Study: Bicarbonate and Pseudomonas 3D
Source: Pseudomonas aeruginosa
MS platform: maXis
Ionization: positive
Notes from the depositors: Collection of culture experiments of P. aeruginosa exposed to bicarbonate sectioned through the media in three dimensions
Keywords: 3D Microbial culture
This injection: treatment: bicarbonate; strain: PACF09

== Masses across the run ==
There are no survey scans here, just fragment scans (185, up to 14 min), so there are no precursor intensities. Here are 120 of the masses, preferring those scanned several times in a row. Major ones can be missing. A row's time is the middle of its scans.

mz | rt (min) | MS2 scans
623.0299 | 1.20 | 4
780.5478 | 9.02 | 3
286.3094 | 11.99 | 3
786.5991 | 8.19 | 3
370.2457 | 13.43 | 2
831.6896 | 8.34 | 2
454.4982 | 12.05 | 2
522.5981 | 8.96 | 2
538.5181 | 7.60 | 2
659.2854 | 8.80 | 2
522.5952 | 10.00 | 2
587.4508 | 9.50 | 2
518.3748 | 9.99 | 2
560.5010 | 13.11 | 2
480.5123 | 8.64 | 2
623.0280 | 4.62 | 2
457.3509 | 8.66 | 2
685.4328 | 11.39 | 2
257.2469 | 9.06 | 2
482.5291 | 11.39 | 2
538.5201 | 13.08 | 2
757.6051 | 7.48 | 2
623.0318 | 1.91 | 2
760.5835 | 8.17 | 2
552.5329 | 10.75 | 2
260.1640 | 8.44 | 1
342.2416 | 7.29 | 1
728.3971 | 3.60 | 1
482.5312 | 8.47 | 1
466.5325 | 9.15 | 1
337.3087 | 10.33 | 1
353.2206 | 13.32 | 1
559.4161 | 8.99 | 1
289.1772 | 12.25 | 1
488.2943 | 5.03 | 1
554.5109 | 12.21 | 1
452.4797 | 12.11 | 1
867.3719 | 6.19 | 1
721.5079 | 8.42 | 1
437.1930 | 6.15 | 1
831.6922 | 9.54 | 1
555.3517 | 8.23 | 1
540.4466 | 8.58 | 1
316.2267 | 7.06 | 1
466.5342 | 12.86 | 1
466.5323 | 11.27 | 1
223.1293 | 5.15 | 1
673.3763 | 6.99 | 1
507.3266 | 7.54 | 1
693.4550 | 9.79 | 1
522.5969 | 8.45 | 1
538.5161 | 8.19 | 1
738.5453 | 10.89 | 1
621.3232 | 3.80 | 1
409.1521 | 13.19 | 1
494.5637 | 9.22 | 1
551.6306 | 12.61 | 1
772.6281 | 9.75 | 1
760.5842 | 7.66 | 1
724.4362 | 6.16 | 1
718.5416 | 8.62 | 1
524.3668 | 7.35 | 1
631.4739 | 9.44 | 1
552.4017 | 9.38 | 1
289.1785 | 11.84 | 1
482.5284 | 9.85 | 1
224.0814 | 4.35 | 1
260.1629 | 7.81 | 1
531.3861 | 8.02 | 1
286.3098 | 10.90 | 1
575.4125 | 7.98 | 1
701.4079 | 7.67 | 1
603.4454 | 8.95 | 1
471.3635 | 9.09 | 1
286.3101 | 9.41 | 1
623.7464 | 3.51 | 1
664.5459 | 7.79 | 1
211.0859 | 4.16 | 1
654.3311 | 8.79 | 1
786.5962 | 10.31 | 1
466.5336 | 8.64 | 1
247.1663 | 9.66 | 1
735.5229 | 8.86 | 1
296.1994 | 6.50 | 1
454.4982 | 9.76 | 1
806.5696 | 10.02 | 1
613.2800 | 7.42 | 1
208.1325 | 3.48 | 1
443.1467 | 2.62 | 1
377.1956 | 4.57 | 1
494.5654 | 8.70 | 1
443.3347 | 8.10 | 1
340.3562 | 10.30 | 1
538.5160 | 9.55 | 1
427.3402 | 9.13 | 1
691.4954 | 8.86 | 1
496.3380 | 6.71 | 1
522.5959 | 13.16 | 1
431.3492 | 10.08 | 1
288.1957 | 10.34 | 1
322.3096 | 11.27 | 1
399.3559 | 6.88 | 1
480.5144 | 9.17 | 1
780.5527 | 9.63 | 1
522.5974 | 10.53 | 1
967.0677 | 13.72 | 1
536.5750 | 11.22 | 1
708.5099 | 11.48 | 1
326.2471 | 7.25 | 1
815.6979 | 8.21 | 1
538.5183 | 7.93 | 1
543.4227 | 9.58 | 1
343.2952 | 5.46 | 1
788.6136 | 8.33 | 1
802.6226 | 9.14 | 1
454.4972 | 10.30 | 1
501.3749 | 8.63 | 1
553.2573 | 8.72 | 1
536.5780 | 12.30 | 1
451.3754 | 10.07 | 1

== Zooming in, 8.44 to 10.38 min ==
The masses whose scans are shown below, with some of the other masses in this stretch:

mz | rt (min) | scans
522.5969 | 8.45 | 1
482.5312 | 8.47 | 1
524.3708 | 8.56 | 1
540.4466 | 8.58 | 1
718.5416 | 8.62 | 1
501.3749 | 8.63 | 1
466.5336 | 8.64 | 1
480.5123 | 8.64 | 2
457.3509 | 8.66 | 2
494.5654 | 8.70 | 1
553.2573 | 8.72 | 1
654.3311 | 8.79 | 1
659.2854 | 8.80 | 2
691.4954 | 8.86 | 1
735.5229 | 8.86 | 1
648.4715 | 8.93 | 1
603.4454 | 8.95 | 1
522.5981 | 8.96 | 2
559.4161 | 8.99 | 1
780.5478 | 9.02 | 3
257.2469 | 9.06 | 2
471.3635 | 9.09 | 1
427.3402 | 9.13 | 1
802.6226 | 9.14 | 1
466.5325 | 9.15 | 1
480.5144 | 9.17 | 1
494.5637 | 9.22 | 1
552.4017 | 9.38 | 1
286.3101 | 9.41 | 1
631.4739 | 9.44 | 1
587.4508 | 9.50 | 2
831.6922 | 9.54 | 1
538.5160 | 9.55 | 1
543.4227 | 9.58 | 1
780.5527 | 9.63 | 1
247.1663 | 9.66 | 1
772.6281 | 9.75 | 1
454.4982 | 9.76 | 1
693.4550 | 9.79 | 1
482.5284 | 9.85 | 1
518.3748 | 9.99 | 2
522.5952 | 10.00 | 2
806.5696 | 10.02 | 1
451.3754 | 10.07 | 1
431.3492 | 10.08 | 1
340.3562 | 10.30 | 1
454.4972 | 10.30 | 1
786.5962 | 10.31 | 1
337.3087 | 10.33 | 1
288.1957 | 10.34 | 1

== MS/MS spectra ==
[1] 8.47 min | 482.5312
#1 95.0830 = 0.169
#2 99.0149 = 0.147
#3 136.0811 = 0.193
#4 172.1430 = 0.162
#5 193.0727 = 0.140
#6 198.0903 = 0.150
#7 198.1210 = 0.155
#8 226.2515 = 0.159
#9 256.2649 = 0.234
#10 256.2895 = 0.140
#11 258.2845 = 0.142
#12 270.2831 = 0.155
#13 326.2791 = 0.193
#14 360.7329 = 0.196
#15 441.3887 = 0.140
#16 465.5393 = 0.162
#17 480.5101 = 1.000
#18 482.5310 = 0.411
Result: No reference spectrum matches. Formula candidates: C32H68NO+ 0.18. Low-mass fragments fit 172.1430 C8H18N3O+.

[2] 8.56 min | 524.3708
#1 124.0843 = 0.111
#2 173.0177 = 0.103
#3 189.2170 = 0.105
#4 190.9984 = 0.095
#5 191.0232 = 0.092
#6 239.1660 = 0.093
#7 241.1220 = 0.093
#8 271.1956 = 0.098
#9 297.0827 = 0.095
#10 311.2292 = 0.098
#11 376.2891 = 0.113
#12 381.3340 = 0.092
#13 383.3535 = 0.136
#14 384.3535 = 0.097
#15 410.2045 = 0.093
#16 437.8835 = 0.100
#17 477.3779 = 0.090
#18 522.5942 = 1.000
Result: Best ion formula, uncertain: C26H55NO7P+. Much of the strong signal is not assigned to this ion.

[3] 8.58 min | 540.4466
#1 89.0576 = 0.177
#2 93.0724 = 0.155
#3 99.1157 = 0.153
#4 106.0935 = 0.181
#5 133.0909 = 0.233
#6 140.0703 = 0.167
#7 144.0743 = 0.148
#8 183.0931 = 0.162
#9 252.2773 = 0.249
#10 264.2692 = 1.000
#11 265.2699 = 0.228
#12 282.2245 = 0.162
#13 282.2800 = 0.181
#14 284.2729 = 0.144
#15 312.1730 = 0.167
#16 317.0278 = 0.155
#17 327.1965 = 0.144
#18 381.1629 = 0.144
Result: Best ion formula, uncertain: C28H62NO8+. The call may need more than this one scan. Much of the strong signal is not assigned to this ion.

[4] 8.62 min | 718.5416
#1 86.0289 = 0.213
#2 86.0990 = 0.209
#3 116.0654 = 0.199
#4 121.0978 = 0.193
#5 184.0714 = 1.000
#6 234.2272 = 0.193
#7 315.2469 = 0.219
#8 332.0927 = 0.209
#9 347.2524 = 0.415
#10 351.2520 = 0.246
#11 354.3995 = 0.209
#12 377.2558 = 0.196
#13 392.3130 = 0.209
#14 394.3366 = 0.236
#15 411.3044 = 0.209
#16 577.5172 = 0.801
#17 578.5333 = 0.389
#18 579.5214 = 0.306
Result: Best ion formula, uncertain: C39H77NO8P+. (p = 0.74). Class: Glycerophospholipids.
Peak assignments: 351.2520 C21H35O4+ | 411.3044 C24H44O3P+ | 577.5172 C37H69O4+

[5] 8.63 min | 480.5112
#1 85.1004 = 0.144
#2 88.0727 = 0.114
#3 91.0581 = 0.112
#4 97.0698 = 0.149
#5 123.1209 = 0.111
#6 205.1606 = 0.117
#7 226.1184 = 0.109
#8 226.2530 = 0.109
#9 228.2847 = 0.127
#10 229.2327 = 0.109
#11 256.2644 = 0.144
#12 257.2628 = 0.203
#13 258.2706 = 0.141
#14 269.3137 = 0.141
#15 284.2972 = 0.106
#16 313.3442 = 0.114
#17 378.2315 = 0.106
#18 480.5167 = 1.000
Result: Best ion formula, uncertain: C32H66NO+. This scan alone may not settle the call.

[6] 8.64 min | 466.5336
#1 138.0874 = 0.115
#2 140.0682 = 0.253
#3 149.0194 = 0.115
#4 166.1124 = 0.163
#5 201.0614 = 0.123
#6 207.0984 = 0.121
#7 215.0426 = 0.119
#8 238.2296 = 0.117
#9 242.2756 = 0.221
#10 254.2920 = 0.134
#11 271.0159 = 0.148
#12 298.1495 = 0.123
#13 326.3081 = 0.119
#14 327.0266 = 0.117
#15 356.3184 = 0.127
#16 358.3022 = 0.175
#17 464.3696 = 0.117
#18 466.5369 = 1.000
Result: Best ion formula, uncertain: C32H68N+. This scan alone may not settle the call. Much of the strong signal is not assigned to this ion.

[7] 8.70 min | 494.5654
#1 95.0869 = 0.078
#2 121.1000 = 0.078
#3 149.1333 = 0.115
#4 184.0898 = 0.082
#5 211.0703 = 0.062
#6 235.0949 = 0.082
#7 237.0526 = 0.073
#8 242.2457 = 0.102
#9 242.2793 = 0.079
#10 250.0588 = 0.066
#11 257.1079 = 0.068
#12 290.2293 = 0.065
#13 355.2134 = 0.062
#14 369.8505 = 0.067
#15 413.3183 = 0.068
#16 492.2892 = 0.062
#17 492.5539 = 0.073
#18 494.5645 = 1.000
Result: Best ion formula, uncertain: C34H72N+.

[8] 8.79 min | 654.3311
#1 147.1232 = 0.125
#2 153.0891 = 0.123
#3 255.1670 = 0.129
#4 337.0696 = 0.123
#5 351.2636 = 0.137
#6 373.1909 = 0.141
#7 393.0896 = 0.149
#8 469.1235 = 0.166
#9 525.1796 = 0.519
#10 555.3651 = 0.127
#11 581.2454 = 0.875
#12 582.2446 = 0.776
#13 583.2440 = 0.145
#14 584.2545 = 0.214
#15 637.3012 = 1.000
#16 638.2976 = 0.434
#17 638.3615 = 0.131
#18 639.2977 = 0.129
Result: Best ion formula, uncertain: C33H54NO8P2+. The call may need more than this one scan. (p = 0.51).
Peak assignments: 351.2636 C18H40O4P+ | 393.0896 C18H21NO5P2+• | 525.1796 C25H35O8P2+ | 581.2454 C29H43O8P2+ | 583.2440 C28H43NO8P2+• | 584.2545 C28H44NO8P2+ | 637.3012 C33H51O8P2+ | 638.2976 C32H50NO8P2+

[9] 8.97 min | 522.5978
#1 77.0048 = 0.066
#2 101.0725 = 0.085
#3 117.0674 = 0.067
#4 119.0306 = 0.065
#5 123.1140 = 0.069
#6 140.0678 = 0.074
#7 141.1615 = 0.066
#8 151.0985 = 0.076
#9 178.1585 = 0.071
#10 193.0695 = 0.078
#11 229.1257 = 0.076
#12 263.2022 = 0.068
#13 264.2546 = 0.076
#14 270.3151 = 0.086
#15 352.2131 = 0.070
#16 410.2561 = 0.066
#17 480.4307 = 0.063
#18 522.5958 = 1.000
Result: Best ion formula, uncertain: C36H76N+.

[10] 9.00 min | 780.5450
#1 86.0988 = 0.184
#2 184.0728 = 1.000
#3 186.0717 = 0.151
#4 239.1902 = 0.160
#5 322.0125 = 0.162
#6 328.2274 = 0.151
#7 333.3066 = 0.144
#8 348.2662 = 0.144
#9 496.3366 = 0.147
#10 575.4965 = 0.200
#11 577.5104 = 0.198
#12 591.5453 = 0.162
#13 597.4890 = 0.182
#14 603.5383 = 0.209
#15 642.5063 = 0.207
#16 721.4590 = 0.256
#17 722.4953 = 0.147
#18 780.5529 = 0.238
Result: Best ion formula, uncertain: C42H80NNaO8P+. This scan alone may not settle the call. (p = 0.57).
Peak assignments: 328.2274 C21H30NO2+ | 496.3366 C24H51NO7P+ | 603.5383 C39H71O4+ | 780.5529 precursor

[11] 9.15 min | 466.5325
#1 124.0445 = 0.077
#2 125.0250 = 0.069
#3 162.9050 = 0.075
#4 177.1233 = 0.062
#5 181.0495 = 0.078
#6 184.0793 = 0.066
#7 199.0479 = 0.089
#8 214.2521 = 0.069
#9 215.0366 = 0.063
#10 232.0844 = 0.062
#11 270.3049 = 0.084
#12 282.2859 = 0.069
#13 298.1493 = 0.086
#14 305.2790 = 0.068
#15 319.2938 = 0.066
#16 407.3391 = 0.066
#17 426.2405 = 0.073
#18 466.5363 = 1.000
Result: Best ion formula, uncertain: C32H68N+. This scan alone may not settle the call.

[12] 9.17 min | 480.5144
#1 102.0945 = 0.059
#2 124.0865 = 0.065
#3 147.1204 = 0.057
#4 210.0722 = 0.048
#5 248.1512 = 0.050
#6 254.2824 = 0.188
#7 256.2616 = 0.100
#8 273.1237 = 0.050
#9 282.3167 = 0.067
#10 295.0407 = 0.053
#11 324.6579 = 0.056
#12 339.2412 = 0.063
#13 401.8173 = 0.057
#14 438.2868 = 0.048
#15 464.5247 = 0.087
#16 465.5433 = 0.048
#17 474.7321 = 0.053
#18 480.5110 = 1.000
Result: Best ion formula, uncertain: C32H66NO+.

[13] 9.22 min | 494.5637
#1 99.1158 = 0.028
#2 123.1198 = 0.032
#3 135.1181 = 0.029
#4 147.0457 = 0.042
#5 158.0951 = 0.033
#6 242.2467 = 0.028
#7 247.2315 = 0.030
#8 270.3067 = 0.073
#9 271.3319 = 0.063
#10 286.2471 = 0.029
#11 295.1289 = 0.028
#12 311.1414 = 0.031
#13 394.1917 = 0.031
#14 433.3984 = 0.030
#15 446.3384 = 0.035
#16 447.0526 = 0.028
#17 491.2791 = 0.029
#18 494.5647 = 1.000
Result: Best ion formula, uncertain: C34H72N+. This scan alone may not settle the call.

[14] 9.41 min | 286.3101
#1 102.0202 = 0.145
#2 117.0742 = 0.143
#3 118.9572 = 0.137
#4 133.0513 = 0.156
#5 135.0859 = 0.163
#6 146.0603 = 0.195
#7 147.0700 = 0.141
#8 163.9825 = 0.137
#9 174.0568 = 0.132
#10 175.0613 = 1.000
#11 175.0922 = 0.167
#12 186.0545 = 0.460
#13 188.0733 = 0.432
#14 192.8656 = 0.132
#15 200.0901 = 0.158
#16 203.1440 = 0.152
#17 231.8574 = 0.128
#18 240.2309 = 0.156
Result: Best ion formula, uncertain: C18H40NO+. Much of the strong signal is not assigned to this ion.

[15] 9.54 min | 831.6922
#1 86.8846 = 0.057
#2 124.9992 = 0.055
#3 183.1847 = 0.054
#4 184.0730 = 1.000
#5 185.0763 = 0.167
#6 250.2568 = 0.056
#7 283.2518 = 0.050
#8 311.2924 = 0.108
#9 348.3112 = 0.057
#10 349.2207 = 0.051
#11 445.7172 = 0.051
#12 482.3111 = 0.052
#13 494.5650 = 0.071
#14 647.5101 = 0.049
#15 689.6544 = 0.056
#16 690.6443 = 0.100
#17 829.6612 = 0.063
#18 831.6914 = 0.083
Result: Best ion formula, uncertain: C47H96N2O7P+. (p = 0.74).
Peak assignments: 183.1847 C11H23N2+ | 184.0730 C5H15NO4P+ | 311.2924 C20H39O2+ | 348.3112 C19H42NO4+ | 494.5650 C34H72N+ | 647.5101 C35H72N2O6P+ | 831.6914 precursor

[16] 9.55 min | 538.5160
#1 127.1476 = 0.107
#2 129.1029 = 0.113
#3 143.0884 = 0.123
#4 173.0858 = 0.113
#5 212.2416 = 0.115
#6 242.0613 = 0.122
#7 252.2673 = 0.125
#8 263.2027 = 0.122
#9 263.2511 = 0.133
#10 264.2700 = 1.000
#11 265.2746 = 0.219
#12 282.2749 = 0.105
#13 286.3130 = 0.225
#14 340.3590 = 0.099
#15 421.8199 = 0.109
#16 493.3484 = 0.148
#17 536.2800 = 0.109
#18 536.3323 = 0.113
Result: Likely formula C34H67NO3 ([M+H]+, ion C34H68NO3+).

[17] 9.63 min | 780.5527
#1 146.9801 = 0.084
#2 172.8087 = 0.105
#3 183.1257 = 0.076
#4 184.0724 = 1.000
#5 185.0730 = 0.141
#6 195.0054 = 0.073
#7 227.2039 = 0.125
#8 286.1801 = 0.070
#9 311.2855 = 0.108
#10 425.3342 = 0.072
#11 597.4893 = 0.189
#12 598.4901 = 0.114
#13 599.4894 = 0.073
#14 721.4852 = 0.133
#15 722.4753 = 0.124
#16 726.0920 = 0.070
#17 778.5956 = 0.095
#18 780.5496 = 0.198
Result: Probably PC 36:5, C44H78NO8P, as [M+H]+. (p = 0.74).
Peak assignments: 184.0724 C5H15NO4P+ | 195.0054 C5H8O6P+ | 286.1801 C18H24NO2+ | 597.4893 C39H65O4+ | 722.4753 C40H69NO8P+ | 780.5496 precursor

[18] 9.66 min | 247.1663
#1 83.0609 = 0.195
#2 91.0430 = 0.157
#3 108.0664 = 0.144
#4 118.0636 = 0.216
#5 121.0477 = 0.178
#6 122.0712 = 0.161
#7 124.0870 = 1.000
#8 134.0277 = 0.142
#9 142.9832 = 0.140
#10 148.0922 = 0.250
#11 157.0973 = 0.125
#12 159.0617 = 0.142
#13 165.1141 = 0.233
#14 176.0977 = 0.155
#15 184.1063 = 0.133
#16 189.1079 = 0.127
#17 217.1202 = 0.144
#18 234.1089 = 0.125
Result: Best ion formula, uncertain: C12H19N6+. This scan alone may not settle the call. Much of the strong signal is not assigned to this ion.

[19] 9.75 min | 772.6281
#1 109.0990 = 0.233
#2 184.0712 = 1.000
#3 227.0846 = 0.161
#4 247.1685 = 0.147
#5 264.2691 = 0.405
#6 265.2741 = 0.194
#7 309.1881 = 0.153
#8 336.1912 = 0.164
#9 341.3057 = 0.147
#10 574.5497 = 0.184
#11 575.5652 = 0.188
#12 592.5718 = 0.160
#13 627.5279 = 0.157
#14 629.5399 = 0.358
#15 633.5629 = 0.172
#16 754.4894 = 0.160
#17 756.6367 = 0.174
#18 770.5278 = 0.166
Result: Best ion formula, uncertain: C44H87NO7P+. This scan alone may not settle the call.

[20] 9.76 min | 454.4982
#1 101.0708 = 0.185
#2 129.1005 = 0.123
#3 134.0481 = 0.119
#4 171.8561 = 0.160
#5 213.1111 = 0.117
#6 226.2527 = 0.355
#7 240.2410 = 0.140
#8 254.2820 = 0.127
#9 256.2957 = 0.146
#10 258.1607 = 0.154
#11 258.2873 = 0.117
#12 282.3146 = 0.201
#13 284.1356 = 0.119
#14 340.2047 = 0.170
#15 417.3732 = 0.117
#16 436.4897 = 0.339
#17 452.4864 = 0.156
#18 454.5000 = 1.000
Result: Best ion formula, uncertain: C30H64NO+. Much of the strong signal is not assigned to this ion.

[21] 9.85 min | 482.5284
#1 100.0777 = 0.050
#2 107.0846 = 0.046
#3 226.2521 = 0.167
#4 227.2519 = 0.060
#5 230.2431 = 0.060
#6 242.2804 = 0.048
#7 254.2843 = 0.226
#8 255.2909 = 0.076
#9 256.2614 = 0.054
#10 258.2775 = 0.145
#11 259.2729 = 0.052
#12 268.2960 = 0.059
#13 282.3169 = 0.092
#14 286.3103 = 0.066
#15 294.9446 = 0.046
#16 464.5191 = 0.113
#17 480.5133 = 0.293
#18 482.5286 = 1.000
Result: Ion formula C32H68NO+; adduct and structure open. This scan alone may not settle the call.

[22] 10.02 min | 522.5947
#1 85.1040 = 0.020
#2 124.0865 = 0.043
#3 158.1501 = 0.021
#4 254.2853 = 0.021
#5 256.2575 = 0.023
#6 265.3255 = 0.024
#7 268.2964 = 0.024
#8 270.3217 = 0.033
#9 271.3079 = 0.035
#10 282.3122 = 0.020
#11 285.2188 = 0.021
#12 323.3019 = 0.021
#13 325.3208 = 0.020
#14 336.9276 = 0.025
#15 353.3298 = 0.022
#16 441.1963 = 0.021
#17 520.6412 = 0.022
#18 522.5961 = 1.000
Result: Best ion formula, uncertain: C36H76N+. This scan alone may not settle the call.

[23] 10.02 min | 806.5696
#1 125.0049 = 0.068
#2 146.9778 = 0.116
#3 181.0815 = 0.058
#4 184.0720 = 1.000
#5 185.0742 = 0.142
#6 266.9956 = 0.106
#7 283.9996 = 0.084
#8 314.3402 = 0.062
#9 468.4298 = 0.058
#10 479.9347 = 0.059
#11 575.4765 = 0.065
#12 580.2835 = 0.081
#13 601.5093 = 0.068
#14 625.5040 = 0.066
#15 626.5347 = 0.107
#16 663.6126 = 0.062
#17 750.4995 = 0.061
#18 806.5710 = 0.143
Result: Likely formula C46H80NO8P ([M+H]+, ion C46H81NO8P+). (p = 0.83). Class: Glycerophospholipids.
Peak assignments: 184.0720 C5H15NO4P+ | 314.3402 C20H44NO+ | 575.4765 C33H68O5P+ | 806.5710 precursor

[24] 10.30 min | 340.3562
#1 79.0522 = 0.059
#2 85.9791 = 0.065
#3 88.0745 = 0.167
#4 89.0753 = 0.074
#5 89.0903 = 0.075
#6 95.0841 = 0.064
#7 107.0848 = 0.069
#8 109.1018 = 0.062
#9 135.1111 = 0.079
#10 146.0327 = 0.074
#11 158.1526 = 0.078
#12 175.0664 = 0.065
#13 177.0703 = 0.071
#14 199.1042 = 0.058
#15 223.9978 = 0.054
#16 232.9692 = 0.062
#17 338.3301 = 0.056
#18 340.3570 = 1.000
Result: Best ion formula, uncertain: C22H46NO+. This scan alone may not settle the call.

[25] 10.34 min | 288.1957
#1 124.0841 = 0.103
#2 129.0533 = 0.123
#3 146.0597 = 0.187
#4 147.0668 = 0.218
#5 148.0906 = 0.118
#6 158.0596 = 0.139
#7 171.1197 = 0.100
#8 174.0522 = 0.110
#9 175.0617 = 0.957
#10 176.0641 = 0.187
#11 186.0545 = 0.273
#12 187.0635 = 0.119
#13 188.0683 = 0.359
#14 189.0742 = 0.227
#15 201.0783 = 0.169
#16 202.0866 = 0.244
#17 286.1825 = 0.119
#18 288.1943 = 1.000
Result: Ion formula C18H26NO2+; adduct and structure open.

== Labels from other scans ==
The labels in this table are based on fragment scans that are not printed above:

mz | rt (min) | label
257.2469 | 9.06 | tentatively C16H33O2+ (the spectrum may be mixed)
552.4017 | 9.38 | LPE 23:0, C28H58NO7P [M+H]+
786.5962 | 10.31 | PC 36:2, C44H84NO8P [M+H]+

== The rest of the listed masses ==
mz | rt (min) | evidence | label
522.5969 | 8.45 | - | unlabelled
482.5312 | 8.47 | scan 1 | unlabelled
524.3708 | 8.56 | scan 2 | tentatively C26H55NO7P+ (the spectrum may be mixed)
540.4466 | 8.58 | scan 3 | tentatively C28H62NO8+ (the spectrum may be mixed)
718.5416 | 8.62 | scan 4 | tentatively C39H77NO8P+
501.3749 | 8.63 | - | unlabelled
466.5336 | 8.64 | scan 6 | tentatively C32H68N+ (the spectrum may be mixed)
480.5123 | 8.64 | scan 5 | tentatively C32H66NO+
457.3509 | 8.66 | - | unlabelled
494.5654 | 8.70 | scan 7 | tentatively C34H72N+
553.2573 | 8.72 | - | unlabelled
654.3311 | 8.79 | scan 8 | tentatively C33H54NO8P2+
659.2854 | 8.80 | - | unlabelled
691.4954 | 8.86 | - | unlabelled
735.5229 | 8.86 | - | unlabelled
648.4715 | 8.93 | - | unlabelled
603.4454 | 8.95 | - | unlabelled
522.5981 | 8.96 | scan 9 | tentatively C36H76N+
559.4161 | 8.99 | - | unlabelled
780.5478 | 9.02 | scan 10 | tentatively C42H80NNaO8P+
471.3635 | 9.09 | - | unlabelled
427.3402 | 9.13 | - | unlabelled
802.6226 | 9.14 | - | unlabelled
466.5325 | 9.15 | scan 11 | tentatively C32H68N+
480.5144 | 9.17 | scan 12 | tentatively C32H66NO+
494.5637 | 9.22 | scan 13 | tentatively C34H72N+
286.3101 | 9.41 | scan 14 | tentatively C18H40NO+ (the spectrum may be mixed)
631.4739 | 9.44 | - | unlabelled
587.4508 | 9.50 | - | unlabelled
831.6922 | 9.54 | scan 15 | tentatively C47H96N2O7P+
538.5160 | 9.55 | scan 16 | probably C34H67NO3 [M+H]+
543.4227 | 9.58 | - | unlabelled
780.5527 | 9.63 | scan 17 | likely PC 36:5, C44H78NO8P [M+H]+
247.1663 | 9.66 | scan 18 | tentatively C12H19N6+ (the spectrum may be mixed)
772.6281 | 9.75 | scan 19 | tentatively C44H87NO7P+
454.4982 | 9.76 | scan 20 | tentatively C30H64NO+ (the spectrum may be mixed)
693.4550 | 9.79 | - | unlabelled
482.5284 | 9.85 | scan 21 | probably C32H68NO+
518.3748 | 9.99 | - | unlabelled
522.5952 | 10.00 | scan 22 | tentatively C36H76N+
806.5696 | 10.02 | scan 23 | probably C46H80NO8P [M+H]+
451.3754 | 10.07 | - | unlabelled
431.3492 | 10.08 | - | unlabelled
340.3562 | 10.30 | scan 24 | tentatively C22H46NO+
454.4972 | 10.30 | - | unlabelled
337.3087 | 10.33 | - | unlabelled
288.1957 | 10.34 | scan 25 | probably C18H26NO2+